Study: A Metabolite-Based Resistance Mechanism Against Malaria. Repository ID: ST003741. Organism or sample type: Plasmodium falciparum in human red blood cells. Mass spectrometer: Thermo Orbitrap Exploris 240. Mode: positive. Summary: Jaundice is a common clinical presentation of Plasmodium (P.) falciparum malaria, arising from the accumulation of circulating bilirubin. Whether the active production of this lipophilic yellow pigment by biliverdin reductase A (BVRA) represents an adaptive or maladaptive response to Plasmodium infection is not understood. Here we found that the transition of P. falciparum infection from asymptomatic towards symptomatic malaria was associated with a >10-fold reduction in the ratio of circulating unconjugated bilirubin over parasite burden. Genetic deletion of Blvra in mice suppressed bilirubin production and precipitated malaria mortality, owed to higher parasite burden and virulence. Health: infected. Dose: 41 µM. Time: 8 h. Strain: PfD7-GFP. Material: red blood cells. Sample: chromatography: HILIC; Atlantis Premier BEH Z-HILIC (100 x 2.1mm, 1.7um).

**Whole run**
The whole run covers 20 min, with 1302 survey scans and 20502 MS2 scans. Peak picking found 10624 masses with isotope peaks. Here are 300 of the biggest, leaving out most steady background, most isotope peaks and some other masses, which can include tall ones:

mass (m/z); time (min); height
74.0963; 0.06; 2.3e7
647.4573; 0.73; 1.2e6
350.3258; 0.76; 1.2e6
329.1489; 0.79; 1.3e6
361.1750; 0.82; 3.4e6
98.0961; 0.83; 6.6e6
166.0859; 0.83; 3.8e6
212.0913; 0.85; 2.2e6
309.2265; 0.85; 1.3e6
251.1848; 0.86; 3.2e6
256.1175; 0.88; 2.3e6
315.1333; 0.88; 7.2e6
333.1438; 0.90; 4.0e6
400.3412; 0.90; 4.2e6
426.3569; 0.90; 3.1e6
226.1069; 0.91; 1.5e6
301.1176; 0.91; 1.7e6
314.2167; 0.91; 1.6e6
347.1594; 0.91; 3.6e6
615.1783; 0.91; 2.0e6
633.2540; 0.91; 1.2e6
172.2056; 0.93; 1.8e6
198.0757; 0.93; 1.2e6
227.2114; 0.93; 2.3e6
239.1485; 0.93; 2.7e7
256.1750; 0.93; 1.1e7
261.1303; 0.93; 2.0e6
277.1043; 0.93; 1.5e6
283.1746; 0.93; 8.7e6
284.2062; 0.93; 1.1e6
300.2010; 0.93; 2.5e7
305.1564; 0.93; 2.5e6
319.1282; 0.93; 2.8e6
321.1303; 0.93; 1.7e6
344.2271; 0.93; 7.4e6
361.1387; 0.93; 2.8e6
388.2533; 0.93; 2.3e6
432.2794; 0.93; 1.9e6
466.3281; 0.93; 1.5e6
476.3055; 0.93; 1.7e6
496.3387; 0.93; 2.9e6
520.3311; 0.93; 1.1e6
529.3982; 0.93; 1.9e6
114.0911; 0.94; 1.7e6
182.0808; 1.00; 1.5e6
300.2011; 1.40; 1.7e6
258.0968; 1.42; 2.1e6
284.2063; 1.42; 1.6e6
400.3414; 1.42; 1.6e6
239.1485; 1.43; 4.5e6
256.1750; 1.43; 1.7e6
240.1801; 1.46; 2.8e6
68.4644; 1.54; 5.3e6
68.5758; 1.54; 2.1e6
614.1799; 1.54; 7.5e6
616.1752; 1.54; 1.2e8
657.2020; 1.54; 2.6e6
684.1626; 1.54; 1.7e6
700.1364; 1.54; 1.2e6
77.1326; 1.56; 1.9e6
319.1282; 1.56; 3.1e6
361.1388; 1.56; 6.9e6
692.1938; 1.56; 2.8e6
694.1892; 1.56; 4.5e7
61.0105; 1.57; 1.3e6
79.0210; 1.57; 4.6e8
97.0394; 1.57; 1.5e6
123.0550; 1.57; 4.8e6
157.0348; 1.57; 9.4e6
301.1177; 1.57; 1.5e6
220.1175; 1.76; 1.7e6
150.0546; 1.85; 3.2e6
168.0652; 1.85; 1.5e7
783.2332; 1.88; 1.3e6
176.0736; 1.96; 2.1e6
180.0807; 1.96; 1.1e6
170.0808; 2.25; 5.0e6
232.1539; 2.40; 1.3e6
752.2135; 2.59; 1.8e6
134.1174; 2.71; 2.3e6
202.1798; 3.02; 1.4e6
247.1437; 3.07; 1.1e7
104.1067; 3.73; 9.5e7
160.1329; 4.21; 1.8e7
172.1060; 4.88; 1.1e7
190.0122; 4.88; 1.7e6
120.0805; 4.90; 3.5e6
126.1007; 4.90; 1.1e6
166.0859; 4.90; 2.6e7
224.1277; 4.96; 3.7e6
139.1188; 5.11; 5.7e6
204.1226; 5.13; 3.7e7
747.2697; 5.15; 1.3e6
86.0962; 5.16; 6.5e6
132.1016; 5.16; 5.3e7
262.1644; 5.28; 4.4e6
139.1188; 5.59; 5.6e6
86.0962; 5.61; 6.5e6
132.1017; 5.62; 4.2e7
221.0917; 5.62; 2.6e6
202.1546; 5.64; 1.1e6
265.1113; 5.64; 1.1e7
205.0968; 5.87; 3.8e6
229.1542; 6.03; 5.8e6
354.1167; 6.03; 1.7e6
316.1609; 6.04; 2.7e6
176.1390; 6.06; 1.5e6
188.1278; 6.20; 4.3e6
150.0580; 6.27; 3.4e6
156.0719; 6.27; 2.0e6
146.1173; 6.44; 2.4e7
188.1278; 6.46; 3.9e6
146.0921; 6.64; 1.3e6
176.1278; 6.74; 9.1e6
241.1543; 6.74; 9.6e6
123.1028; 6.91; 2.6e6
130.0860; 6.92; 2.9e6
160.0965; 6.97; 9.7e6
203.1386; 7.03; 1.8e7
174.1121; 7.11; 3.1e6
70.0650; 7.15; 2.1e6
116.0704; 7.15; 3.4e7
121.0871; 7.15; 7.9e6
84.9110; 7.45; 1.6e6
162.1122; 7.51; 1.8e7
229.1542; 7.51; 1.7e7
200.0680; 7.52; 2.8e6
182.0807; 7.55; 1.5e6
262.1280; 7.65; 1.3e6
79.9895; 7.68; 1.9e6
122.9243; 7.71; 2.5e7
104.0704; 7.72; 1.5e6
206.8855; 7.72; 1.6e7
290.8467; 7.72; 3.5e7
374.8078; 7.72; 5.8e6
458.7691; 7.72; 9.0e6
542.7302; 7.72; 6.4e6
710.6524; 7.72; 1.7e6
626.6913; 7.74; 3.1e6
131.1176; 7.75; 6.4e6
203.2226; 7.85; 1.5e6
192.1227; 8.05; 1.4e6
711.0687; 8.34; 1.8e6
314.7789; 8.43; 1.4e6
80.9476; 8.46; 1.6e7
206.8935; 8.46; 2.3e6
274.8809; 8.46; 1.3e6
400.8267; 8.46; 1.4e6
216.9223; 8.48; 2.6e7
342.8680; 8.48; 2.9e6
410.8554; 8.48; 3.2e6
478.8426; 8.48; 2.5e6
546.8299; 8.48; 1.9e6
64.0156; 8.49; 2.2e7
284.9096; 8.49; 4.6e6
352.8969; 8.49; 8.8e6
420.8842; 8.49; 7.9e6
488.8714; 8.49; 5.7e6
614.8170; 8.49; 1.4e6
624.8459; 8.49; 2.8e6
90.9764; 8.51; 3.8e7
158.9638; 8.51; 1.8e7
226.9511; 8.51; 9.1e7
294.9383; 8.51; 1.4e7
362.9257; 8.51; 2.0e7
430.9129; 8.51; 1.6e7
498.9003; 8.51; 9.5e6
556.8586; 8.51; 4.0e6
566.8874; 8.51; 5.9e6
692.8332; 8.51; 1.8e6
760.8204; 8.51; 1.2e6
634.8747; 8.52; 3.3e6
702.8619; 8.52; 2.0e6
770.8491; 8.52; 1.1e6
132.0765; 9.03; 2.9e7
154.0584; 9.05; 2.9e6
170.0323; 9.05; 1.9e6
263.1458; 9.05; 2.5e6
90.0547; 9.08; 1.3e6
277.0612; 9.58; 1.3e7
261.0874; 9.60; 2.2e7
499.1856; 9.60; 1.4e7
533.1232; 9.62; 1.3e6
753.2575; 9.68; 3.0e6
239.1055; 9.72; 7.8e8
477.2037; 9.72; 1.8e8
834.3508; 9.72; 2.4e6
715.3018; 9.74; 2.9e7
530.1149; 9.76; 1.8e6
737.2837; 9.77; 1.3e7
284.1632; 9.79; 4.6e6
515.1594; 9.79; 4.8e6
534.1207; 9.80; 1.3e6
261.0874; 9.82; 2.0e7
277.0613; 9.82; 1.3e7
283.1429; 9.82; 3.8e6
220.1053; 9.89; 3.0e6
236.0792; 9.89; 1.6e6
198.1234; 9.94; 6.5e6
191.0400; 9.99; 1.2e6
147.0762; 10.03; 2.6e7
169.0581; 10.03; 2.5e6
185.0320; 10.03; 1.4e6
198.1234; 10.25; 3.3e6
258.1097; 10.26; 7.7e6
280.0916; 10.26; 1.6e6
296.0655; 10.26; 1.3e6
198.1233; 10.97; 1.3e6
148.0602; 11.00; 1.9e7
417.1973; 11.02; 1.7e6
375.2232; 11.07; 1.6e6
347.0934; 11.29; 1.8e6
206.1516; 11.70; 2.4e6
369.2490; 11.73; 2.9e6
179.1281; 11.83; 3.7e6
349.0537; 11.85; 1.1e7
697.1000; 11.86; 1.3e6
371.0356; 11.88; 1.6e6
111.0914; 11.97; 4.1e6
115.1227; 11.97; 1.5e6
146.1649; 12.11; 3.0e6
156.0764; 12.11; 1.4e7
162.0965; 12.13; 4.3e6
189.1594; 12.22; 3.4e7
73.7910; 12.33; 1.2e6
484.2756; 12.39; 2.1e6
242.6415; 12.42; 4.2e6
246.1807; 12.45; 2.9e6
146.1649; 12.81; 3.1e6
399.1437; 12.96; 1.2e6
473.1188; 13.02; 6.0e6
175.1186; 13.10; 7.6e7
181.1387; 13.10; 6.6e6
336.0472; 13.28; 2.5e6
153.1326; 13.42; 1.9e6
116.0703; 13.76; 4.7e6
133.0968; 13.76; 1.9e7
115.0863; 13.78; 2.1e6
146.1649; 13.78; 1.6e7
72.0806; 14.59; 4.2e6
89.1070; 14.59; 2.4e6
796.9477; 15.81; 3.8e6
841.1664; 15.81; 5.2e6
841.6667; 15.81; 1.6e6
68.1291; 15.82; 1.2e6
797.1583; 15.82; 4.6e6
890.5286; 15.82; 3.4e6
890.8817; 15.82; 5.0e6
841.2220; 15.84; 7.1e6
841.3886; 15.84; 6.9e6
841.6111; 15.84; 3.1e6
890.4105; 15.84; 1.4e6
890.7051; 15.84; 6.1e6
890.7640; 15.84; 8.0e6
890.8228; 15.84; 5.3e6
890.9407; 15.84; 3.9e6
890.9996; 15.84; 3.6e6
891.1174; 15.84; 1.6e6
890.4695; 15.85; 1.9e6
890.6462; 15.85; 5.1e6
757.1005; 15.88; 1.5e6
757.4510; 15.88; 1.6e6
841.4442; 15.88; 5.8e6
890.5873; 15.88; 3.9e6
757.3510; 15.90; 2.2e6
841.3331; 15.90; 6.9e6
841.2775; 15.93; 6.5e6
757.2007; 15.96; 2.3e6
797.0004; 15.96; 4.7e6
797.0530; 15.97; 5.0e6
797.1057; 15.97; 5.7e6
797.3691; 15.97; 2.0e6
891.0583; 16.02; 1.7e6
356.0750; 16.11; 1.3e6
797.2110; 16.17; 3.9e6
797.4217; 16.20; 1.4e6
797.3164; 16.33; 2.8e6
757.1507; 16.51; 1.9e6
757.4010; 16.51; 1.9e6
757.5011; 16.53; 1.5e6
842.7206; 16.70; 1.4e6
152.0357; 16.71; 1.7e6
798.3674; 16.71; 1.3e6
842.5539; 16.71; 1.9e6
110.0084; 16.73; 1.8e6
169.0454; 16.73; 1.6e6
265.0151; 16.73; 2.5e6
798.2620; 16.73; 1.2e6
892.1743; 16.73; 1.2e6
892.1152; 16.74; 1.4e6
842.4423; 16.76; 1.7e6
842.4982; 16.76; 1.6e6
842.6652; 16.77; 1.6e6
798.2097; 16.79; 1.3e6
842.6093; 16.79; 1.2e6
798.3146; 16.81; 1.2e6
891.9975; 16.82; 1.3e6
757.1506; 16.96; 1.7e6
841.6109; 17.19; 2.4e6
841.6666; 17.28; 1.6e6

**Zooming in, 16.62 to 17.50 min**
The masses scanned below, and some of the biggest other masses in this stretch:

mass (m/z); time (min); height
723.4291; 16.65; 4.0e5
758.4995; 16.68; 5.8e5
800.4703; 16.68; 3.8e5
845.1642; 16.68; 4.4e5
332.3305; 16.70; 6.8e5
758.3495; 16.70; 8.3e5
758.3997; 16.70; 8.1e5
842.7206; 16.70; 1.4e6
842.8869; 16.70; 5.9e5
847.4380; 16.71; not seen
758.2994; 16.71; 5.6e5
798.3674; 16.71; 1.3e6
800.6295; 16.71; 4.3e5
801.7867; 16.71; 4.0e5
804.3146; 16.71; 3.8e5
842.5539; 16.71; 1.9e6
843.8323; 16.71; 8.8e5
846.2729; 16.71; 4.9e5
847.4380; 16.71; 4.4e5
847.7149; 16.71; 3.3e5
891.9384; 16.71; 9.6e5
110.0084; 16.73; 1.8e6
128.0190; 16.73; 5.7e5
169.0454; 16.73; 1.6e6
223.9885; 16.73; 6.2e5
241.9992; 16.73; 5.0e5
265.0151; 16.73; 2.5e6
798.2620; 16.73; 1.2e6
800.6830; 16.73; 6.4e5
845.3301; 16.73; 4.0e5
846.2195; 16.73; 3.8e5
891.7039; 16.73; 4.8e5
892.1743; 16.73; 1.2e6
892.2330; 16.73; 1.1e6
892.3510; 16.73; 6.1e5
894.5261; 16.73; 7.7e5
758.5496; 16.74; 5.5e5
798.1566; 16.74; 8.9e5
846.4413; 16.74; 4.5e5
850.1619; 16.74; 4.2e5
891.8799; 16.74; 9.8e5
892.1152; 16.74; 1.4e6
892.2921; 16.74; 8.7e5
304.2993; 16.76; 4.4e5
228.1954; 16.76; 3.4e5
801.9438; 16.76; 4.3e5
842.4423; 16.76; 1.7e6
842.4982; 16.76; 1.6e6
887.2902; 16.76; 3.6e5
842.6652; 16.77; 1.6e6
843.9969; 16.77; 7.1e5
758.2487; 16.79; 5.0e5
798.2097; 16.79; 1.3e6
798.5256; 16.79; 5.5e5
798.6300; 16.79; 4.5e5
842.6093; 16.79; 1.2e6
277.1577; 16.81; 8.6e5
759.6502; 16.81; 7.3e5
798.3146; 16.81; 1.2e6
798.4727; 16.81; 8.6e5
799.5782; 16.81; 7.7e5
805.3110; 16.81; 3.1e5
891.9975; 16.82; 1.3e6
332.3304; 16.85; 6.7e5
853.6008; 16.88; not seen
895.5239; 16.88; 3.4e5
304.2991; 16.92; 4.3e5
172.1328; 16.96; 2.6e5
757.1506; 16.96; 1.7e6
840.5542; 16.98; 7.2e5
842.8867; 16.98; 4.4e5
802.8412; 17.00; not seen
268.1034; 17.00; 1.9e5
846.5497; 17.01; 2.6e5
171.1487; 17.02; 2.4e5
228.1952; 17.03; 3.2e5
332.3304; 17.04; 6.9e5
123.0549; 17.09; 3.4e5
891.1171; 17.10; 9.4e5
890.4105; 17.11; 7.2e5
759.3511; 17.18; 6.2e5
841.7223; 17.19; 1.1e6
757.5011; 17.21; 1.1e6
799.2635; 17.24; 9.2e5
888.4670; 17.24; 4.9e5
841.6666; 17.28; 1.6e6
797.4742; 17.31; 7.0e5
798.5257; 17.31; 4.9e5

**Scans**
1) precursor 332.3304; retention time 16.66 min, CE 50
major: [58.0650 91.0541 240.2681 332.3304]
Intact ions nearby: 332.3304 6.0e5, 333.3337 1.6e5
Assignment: [M]+ of C23H42N: Benzyl-dimethyl-tetradecylammonium, CCCCCCCCCCCCCC[N+](C)(C)Cc1ccccc1, or an isomer much like it. Estimated probability 0.97. Likely class: Benzene and substituted derivatives.
Fragment ions:
m/z 332.3304 precursor
m/z 240.2681 C16H34N+
m/z 91.0541 C7H7+
m/z 58.0650 C3H8N+

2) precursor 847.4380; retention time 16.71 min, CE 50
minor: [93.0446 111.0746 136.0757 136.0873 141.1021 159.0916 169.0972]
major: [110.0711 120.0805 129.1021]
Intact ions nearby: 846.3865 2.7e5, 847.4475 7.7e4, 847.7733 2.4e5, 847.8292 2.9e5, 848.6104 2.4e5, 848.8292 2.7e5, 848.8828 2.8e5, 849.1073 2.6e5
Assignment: By mass alone: 169.0972 C8H13N2O2+, 159.0916 C10H11N2+, 141.1021 C7H13N2O+, 136.0757 C8H10NO+, 129.1021 C6H13N2O+, 120.0805 C8H10N+, 110.0711 C5H8N3+, 93.0446 C5H5N2+. Commonly read as 120.0805 (phenylalanine immonium), 110.0711 (histidine immonium), though other structures fit.

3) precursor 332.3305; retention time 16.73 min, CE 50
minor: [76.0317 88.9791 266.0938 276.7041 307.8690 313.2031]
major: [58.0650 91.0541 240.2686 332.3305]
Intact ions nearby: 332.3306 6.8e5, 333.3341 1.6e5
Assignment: Composition C23H42N+; not identified further. Estimated probability 1.00. Likely class: Benzene and substituted derivatives.
Fragment ions:
m/z 332.3305 precursor
m/z 240.2686 C16H34N+
m/z 91.0541 C7H7+
m/z 58.0650 C3H8N+

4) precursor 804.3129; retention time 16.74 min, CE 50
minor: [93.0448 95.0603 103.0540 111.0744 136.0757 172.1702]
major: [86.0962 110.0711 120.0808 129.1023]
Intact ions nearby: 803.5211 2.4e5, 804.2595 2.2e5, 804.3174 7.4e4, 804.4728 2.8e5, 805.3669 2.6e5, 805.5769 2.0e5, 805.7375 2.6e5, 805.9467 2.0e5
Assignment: By mass alone: 136.0757 C8H10NO+, 129.1023 C6H13N2O+, 120.0808 C8H10N+, 110.0711 C5H8N3+, 103.0540 C8H7+, 95.0603 C5H7N2+, 93.0448 C5H5N2+, 86.0962 C5H12N+. Commonly read as 120.0808 (phenylalanine immonium), 110.0711 (histidine immonium), 86.0962 (leucine or isoleucine immonium), though other structures fit. The spectrum may be mixed.

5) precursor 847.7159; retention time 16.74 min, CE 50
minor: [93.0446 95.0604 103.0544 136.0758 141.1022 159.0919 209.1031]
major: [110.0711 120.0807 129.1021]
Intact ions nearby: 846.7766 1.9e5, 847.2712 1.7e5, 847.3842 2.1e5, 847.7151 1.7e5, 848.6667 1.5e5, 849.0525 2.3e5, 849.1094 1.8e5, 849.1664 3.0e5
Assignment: By mass alone: 141.1022 C7H13N2O+, 136.0758 C8H10NO+, 129.1021 C6H13N2O+, 120.0807 C8H10N+, 110.0711 C5H8N3+, 103.0544 C8H7+, 95.0604 C5H7N2+, 93.0446 C5H5N2+. Commonly read as 120.0807 (phenylalanine immonium), 110.0711 (histidine immonium), though other structures fit. The spectrum may be mixed.

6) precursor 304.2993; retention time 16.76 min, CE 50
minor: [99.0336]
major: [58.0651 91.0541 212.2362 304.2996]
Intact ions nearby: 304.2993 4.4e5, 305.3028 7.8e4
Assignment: [M]+ of C21H38N: Benzododecinium, CCCCCCCCCCCC[N+](C)(C)Cc1ccccc1, or an isomer much like it. Estimated probability 0.97. Likely class: Benzene and substituted derivatives.
Fragment ions:
m/z 304.2996 precursor
m/z 212.2362 C14H30N+
m/z 91.0541 C7H7+
m/z 58.0651 C3H8N+

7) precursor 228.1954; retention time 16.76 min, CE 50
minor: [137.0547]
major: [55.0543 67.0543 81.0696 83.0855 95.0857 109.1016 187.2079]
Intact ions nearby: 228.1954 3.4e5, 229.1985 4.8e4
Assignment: Composition C13H26NO2+; not identified further. Estimated probability 1.00.
Fragment ions:
m/z 109.1016 C8H13+
m/z 95.0857 C7H11+
m/z 83.0855 C6H11+
m/z 81.0696 C6H9+
m/z 67.0543 C5H7+
m/z 55.0543 C4H7+

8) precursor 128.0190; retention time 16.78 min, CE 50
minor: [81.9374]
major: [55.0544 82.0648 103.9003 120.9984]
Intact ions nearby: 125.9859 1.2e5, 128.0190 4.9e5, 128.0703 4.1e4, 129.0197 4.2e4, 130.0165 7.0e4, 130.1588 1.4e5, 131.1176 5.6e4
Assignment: No annotation.

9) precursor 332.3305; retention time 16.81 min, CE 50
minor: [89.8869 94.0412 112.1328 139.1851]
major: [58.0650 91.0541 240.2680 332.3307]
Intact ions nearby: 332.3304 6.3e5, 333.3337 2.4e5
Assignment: Composition C23H42N+; not identified further. Estimated probability 1.00. Likely class: Benzene and substituted derivatives.
Fragment ions:
m/z 332.3307 precursor
m/z 240.2680 C16H34N+
m/z 91.0541 C7H7+
m/z 58.0650 C3H8N+

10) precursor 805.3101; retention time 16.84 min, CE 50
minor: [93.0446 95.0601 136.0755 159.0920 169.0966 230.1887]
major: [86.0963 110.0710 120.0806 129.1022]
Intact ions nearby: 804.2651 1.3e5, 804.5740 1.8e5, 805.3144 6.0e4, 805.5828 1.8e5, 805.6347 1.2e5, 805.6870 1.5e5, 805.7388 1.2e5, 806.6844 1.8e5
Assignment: By mass alone: 169.0966 C8H13N2O2+, 136.0755 C8H10NO+, 129.1022 C6H13N2O+, 120.0806 C8H10N+, 110.0710 C5H8N3+, 95.0601 C5H7N2+, 93.0446 C5H5N2+, 86.0963 C5H12N+. Commonly read as 120.0806 (phenylalanine immonium), 110.0710 (histidine immonium), 86.0963 (leucine or isoleucine immonium), though other structures fit. The spectrum may be mixed.

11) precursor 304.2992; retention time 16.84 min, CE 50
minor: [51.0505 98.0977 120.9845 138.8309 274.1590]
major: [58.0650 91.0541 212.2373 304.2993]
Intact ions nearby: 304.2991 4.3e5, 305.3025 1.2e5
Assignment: [M]+ of C21H38N: Benzododecinium, CCCCCCCCCCCC[N+](C)(C)Cc1ccccc1, or an isomer much like it. Estimated probability 0.96. Likely class: Benzene and substituted derivatives.
Fragment ions:
m/z 304.2993 precursor
m/z 212.2373 C14H30N+
m/z 91.0541 C7H7+
m/z 58.0650 C3H8N+

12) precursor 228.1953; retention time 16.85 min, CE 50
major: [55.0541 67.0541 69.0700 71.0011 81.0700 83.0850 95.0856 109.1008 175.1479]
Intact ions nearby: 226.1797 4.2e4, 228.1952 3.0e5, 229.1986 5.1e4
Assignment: Composition C13H26NO2+; not identified further. Estimated probability 1.00.
Fragment ions:
m/z 175.1479 C13H19+
m/z 109.1008 C8H13+
m/z 95.0856 C7H11+
m/z 83.0850 C6H11+
m/z 81.0700 C6H9+
m/z 69.0700 C5H9+
m/z 67.0541 C5H7+
m/z 55.0541 C4H7+

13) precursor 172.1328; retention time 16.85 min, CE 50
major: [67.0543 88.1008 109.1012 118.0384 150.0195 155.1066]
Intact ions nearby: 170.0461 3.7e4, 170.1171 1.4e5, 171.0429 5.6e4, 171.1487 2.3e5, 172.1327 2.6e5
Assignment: Composition C9H18NO2+; not identified further. Estimated probability 1.00.
Fragment ions:
m/z 155.1066 C9H15O2+
m/z 109.1012 C8H13+
m/z 67.0543 C5H7+

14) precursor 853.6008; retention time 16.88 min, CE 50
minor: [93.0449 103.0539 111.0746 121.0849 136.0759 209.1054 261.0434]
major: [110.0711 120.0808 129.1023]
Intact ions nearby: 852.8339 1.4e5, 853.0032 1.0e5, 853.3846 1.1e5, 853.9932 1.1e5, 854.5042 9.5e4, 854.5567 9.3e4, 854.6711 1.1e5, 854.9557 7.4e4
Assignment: By mass alone: 136.0759 C8H10NO+, 129.1023 C6H13N2O+, 120.0808 C8H10N+, 110.0711 C5H8N3+, 103.0539 C8H7+, 93.0449 C5H5N2+. Commonly read as 120.0808 (phenylalanine immonium), 110.0711 (histidine immonium), though other structures fit.

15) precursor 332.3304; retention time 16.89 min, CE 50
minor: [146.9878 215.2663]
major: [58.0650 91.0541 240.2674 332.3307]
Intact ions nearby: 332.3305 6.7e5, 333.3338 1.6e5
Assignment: [M]+ of C23H42N: Benzyl-dimethyl-tetradecylammonium, CCCCCCCCCCCCCC[N+](C)(C)Cc1ccccc1, or an isomer much like it. Estimated probability 0.96. Likely class: Benzene and substituted derivatives.
Fragment ions:
m/z 332.3307 precursor
m/z 240.2674 C16H34N+
m/z 91.0541 C7H7+
m/z 58.0650 C3H8N+

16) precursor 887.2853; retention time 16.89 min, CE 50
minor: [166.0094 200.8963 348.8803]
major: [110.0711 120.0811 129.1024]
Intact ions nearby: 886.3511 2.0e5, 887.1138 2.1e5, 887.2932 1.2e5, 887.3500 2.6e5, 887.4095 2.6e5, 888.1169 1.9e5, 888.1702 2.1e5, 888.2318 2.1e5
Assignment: By mass alone: 129.1024 C6H13N2O+, 120.0811 C8H10N+, 110.0711 C5H8N3+. Commonly read as 120.0811 (phenylalanine immonium), 110.0711 (histidine immonium), though other structures fit. The spectrum may be mixed.

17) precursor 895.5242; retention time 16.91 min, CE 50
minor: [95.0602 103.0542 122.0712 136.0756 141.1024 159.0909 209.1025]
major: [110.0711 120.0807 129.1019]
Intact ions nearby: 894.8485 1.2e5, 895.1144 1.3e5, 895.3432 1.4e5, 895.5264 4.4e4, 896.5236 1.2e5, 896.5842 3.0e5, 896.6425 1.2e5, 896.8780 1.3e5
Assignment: By mass alone: 141.1024 C7H13N2O+, 136.0756 C8H10NO+, 129.1019 C6H13N2O+, 122.0712 C6H8N3+, 120.0807 C8H10N+, 110.0711 C5H8N3+, 103.0542 C8H7+, 95.0602 C5H7N2+. Commonly read as 120.0807 (phenylalanine immonium), 110.0711 (histidine immonium), though other structures fit. The spectrum may be mixed.

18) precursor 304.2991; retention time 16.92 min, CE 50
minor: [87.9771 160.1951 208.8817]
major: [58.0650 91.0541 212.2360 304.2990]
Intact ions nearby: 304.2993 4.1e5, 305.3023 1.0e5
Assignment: [M]+ of C21H38N: Benzododecinium, CCCCCCCCCCCC[N+](C)(C)Cc1ccccc1, or an isomer much like it. Estimated probability 0.97. Likely class: Benzene and substituted derivatives.
Fragment ions:
m/z 304.2990 precursor
m/z 91.0541 C7H7+
m/z 58.0650 C3H8N+

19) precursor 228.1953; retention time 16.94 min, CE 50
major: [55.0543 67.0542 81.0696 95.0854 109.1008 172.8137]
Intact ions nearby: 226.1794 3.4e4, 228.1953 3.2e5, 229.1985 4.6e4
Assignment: Composition C13H26NO2+; not identified further. Estimated probability 1.00.
Fragment ions:
m/z 109.1008 C8H13+
m/z 95.0854 C7H11+
m/z 81.0696 C6H9+
m/z 67.0542 C5H7+
m/z 55.0543 C4H7+

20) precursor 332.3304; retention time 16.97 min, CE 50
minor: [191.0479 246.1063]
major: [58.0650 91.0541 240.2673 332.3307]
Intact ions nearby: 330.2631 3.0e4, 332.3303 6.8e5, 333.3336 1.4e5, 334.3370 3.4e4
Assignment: [M]+ of C23H42N: Benzyl-dimethyl-tetradecylammonium, CCCCCCCCCCCCCC[N+](C)(C)Cc1ccccc1, or an isomer much like it. Estimated probability 0.96. Likely class: Benzene and substituted derivatives.
Fragment ions:
m/z 332.3307 precursor
m/z 240.2673 C16H34N+
m/z 91.0541 C7H7+
m/z 58.0650 C3H8N+

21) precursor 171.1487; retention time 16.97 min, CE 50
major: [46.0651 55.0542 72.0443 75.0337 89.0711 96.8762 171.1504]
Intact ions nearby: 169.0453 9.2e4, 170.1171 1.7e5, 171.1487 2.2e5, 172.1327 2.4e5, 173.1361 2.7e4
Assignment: [M+H]+ of C9H18N2O: 3-Cyclohexyl-1,1-dimethylurea, CN(C)C(=O)NC1CCCCC1. Estimated probability 0.90. Likely class: Organic carbonic acids and derivatives.
Ranked candidates for C9H18N2O [M+H]+:
3-Cyclohexyl-1,1-dimethylurea, CN(C)C(=O)NC1CCCCC1: 90%
something else: 10%
Fragment ions:
m/z 171.1504 precursor
m/z 89.0711 C3H9N2O+
m/z 72.0443 C3H6NO+
m/z 55.0542 C4H7+
m/z 46.0651 C2H8N+

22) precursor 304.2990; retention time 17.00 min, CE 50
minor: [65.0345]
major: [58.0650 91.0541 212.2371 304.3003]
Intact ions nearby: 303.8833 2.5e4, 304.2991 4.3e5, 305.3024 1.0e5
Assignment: [M]+ of C21H38N: Benzododecinium, CCCCCCCCCCCC[N+](C)(C)Cc1ccccc1, or an isomer much like it. Estimated probability 0.97. Likely class: Benzene and substituted derivatives.
Fragment ions:
m/z 304.3003 precursor
m/z 212.2371 C14H30N+
m/z 91.0541 C7H7+
m/z 58.0650 C3H8N+

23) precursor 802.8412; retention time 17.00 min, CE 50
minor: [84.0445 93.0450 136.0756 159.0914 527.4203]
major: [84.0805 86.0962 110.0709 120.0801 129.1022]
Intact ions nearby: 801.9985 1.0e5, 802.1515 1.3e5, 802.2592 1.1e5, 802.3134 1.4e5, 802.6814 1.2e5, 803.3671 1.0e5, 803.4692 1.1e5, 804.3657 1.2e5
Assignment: By mass alone: 159.0914 C10H11N2+, 136.0756 C8H10NO+, 129.1022 C6H13N2O+, 110.0709 C5H8N3+, 93.0450 C5H5N2+, 86.0962 C5H12N+, 84.0805 C5H10N+, 84.0445 C4H6NO+. Commonly read as 110.0709 (histidine immonium), 86.0962 (leucine or isoleucine immonium), 84.0805 (lysine or pipecolate immonium), though other structures fit.

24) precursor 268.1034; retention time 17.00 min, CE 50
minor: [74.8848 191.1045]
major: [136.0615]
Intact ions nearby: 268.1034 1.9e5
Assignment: Composition C10H14N5O4+; not identified further. Estimated probability 0.93.
Ranked candidates for C10H13N5O4 [M+H]+:
2-(hydroxymethyl)-5-(2-imino-1H-purin-9-yl)oxolane-3,4-diol, N=c1nc2c(c[nH]1)ncn2C1OC(CO)C(O)C1O: 15%
Adenosine, Nc1ncnc2c1ncn2C1OC(CO)C(O)C1O: 6%
Nc1nncc2c1ncn2C1OC(CO)C(O)C1O: 4%
2-(6-aminopurin-9-yl)oxane-3,4,5-triol, Nc1ncnc2c1ncn2C1OCC(O)C(O)C1O: 3%
something else: 72%
Fragment ions:
m/z 136.0615 C5H6N5+

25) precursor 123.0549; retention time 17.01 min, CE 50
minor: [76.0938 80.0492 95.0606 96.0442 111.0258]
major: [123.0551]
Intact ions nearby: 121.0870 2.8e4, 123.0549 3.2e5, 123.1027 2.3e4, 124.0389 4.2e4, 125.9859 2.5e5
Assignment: Ion C6H7N2O+, likely [M+H]+ of C6H6N2O; structure open. Estimated probability 0.98.
Fragment ions:
m/z 123.0551 precursor
m/z 96.0442 C5H6NO+
m/z 95.0606 C5H7N2+
m/z 80.0492 C5H6N+

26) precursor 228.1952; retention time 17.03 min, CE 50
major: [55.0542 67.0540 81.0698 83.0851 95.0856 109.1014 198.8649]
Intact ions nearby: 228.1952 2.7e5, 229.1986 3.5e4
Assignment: Composition C13H26NO2+; not identified further. Estimated probability 1.00.
Fragment ions:
m/z 109.1014 C8H13+
m/z 95.0856 C7H11+
m/z 83.0851 C6H11+
m/z 81.0698 C6H9+
m/z 67.0540 C5H7+
m/z 55.0542 C4H7+

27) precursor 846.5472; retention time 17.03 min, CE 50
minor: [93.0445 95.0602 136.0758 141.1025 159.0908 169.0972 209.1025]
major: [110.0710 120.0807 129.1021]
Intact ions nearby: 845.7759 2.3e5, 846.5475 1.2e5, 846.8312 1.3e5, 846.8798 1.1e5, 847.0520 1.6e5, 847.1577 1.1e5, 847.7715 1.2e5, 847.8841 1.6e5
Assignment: By mass alone: 169.0972 C8H13N2O2+, 141.1025 C7H13N2O+, 136.0758 C8H10NO+, 129.1021 C6H13N2O+, 120.0807 C8H10N+, 110.0710 C5H8N3+, 95.0602 C5H7N2+, 93.0445 C5H5N2+. Commonly read as 120.0807 (phenylalanine immonium), 110.0710 (histidine immonium), though other structures fit. The spectrum may be mixed.

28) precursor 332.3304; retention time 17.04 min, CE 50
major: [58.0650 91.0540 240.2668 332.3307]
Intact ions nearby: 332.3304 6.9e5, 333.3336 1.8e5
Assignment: [M]+ of C23H42N: Benzyl-dimethyl-tetradecylammonium, CCCCCCCCCCCCCC[N+](C)(C)Cc1ccccc1, or an isomer much like it. Estimated probability 0.97. Likely class: Benzene and substituted derivatives.
Fragment ions:
m/z 332.3307 precursor
m/z 91.0540 C7H7+
m/z 58.0650 C3H8N+

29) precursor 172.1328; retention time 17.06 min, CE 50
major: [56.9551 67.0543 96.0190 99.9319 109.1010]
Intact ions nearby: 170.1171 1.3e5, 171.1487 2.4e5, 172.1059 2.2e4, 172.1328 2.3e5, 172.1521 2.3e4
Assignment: Composition C9H18NO2+; not identified further. Estimated probability 0.99.
Fragment ions:
m/z 109.1010 C8H13+
m/z 67.0543 C5H7+

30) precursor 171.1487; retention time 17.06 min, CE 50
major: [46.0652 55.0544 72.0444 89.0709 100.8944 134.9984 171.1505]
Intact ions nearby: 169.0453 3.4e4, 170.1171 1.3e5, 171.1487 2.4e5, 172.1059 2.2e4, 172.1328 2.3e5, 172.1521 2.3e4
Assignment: Ion C9H19N2O+, likely [M+H]+ of C9H18N2O; structure open. Estimated probability 0.98. Likely class: Organic carbonic acids and derivatives.
Ranked candidates for C9H18N2O [M+H]+:
3-Cyclohexyl-1,1-dimethylurea, CN(C)C(=O)NC1CCCCC1: 30%
something else: 70%
Fragment ions:
m/z 171.1505 precursor
m/z 89.0709 C3H9N2O+
m/z 72.0444 C3H6NO+
m/z 55.0544 C4H7+
m/z 46.0652 C2H8N+

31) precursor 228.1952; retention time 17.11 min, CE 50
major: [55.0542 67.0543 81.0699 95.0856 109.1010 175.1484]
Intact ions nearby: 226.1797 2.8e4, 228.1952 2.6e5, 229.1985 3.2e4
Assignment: Composition C13H26NO2+; not identified further. Estimated probability 1.00.
Fragment ions:
m/z 175.1484 C13H19+
m/z 109.1010 C8H13+
m/z 95.0856 C7H11+
m/z 81.0699 C6H9+
m/z 67.0543 C5H7+
m/z 55.0542 C4H7+

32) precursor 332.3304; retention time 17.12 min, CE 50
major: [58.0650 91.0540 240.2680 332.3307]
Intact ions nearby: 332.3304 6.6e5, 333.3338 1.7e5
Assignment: [M]+ of C23H42N: Benzyl-dimethyl-tetradecylammonium, CCCCCCCCCCCCCC[N+](C)(C)Cc1ccccc1, or an isomer much like it. Estimated probability 0.97. Likely class: Benzene and substituted derivatives.
Fragment ions:
m/z 332.3307 precursor
m/z 240.2680 C16H34N+
m/z 91.0540 C7H7+
m/z 58.0650 C3H8N+

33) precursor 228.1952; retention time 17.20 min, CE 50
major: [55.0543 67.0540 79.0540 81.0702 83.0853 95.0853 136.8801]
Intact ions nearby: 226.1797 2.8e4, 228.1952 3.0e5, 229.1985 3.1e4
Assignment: Composition C13H26NO2+; not identified further. Estimated probability 1.00.
Fragment ions:
m/z 95.0853 C7H11+
m/z 83.0853 C6H11+
m/z 81.0702 C6H9+
m/z 79.0540 C6H7+
m/z 67.0540 C5H7+
m/z 55.0543 C4H7+

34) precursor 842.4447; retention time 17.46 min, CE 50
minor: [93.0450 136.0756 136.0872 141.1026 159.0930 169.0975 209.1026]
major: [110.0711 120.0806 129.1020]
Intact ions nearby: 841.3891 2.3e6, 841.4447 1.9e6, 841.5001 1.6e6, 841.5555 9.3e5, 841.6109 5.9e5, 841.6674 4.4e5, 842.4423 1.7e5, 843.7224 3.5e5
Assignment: By mass alone: 141.1026 C7H13N2O+, 136.0872 C7H10N3+, 136.0756 C8H10NO+, 129.1020 C6H13N2O+, 120.0806 C8H10N+, 110.0711 C5H8N3+, 93.0450 C5H5N2+. Commonly read as 120.0806 (phenylalanine immonium), 110.0711 (histidine immonium), though other structures fit. The spectrum may be mixed.

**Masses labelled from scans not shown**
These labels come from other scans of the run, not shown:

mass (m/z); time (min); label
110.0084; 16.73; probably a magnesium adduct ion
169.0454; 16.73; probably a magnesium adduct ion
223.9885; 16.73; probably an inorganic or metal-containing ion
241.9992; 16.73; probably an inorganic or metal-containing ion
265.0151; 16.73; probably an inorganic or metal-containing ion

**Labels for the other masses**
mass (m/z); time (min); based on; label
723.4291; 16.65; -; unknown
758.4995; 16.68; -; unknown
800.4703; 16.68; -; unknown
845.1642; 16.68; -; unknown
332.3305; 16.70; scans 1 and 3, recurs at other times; Benzyl-dimethyl-tetradecylammonium or an isomer, C23H42N [M]+, usually a lab contaminant (perhaps background, or a peak's tail)
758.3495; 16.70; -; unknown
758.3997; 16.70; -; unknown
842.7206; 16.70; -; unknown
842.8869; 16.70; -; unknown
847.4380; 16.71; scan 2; unknown
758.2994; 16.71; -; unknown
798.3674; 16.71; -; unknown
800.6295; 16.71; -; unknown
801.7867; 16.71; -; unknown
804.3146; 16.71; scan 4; unknown
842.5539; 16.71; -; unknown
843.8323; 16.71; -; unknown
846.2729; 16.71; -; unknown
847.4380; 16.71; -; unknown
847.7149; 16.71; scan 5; unknown
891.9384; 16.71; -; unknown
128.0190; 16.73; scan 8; unknown
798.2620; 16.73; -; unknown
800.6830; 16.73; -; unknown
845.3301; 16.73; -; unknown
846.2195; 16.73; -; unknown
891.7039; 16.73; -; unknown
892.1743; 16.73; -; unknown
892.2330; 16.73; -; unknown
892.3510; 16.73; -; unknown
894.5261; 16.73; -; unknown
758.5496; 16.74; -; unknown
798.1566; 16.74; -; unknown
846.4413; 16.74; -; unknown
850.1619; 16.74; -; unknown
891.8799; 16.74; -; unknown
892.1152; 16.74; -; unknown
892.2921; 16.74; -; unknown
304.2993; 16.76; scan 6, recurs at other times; Benzododecinium or an isomer, C21H38N [M]+, usually a lab contaminant (perhaps background, or a peak's tail)
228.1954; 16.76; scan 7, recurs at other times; C13H26NO2+ (perhaps background, or a peak's tail)
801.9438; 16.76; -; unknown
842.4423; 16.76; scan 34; unknown
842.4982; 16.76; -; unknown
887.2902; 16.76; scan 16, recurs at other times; unknown (perhaps background, or a peak's tail)
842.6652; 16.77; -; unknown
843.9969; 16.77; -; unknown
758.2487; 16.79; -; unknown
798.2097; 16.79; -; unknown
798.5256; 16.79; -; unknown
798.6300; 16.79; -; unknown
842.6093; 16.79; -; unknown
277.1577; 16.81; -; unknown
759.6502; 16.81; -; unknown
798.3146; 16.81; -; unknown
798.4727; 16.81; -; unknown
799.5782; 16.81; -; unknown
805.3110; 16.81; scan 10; unknown
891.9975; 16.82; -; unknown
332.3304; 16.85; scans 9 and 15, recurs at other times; Benzyl-dimethyl-tetradecylammonium or an isomer, C23H42N [M]+, usually a lab contaminant (perhaps background, or a peak's tail)
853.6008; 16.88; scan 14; unknown
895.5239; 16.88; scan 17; unknown
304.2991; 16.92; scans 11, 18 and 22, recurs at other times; Benzododecinium or an isomer, C21H38N [M]+, usually a lab contaminant (perhaps background, or a peak's tail)
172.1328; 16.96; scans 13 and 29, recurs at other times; C9H18NO2+ (perhaps background, or a peak's tail)
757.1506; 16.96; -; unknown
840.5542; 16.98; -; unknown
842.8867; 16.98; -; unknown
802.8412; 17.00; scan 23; unknown
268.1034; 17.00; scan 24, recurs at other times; C10H14N5O4+ (perhaps background, or a peak's tail)
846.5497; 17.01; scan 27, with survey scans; probably an isotope peak of 846.2177
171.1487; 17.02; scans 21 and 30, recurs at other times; 3-Cyclohexyl-1,1-dimethylurea, C9H18N2O [M+H]+ (perhaps background, or a peak's tail)
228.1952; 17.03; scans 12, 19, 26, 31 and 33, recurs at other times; C13H26NO2+ (perhaps background, or a peak's tail)
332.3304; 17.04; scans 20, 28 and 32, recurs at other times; Benzyl-dimethyl-tetradecylammonium or an isomer, C23H42N [M]+, usually a lab contaminant (perhaps background, or a peak's tail)
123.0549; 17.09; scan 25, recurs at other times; probably C6H6N2O [M+H]+ (perhaps background, or a peak's tail)
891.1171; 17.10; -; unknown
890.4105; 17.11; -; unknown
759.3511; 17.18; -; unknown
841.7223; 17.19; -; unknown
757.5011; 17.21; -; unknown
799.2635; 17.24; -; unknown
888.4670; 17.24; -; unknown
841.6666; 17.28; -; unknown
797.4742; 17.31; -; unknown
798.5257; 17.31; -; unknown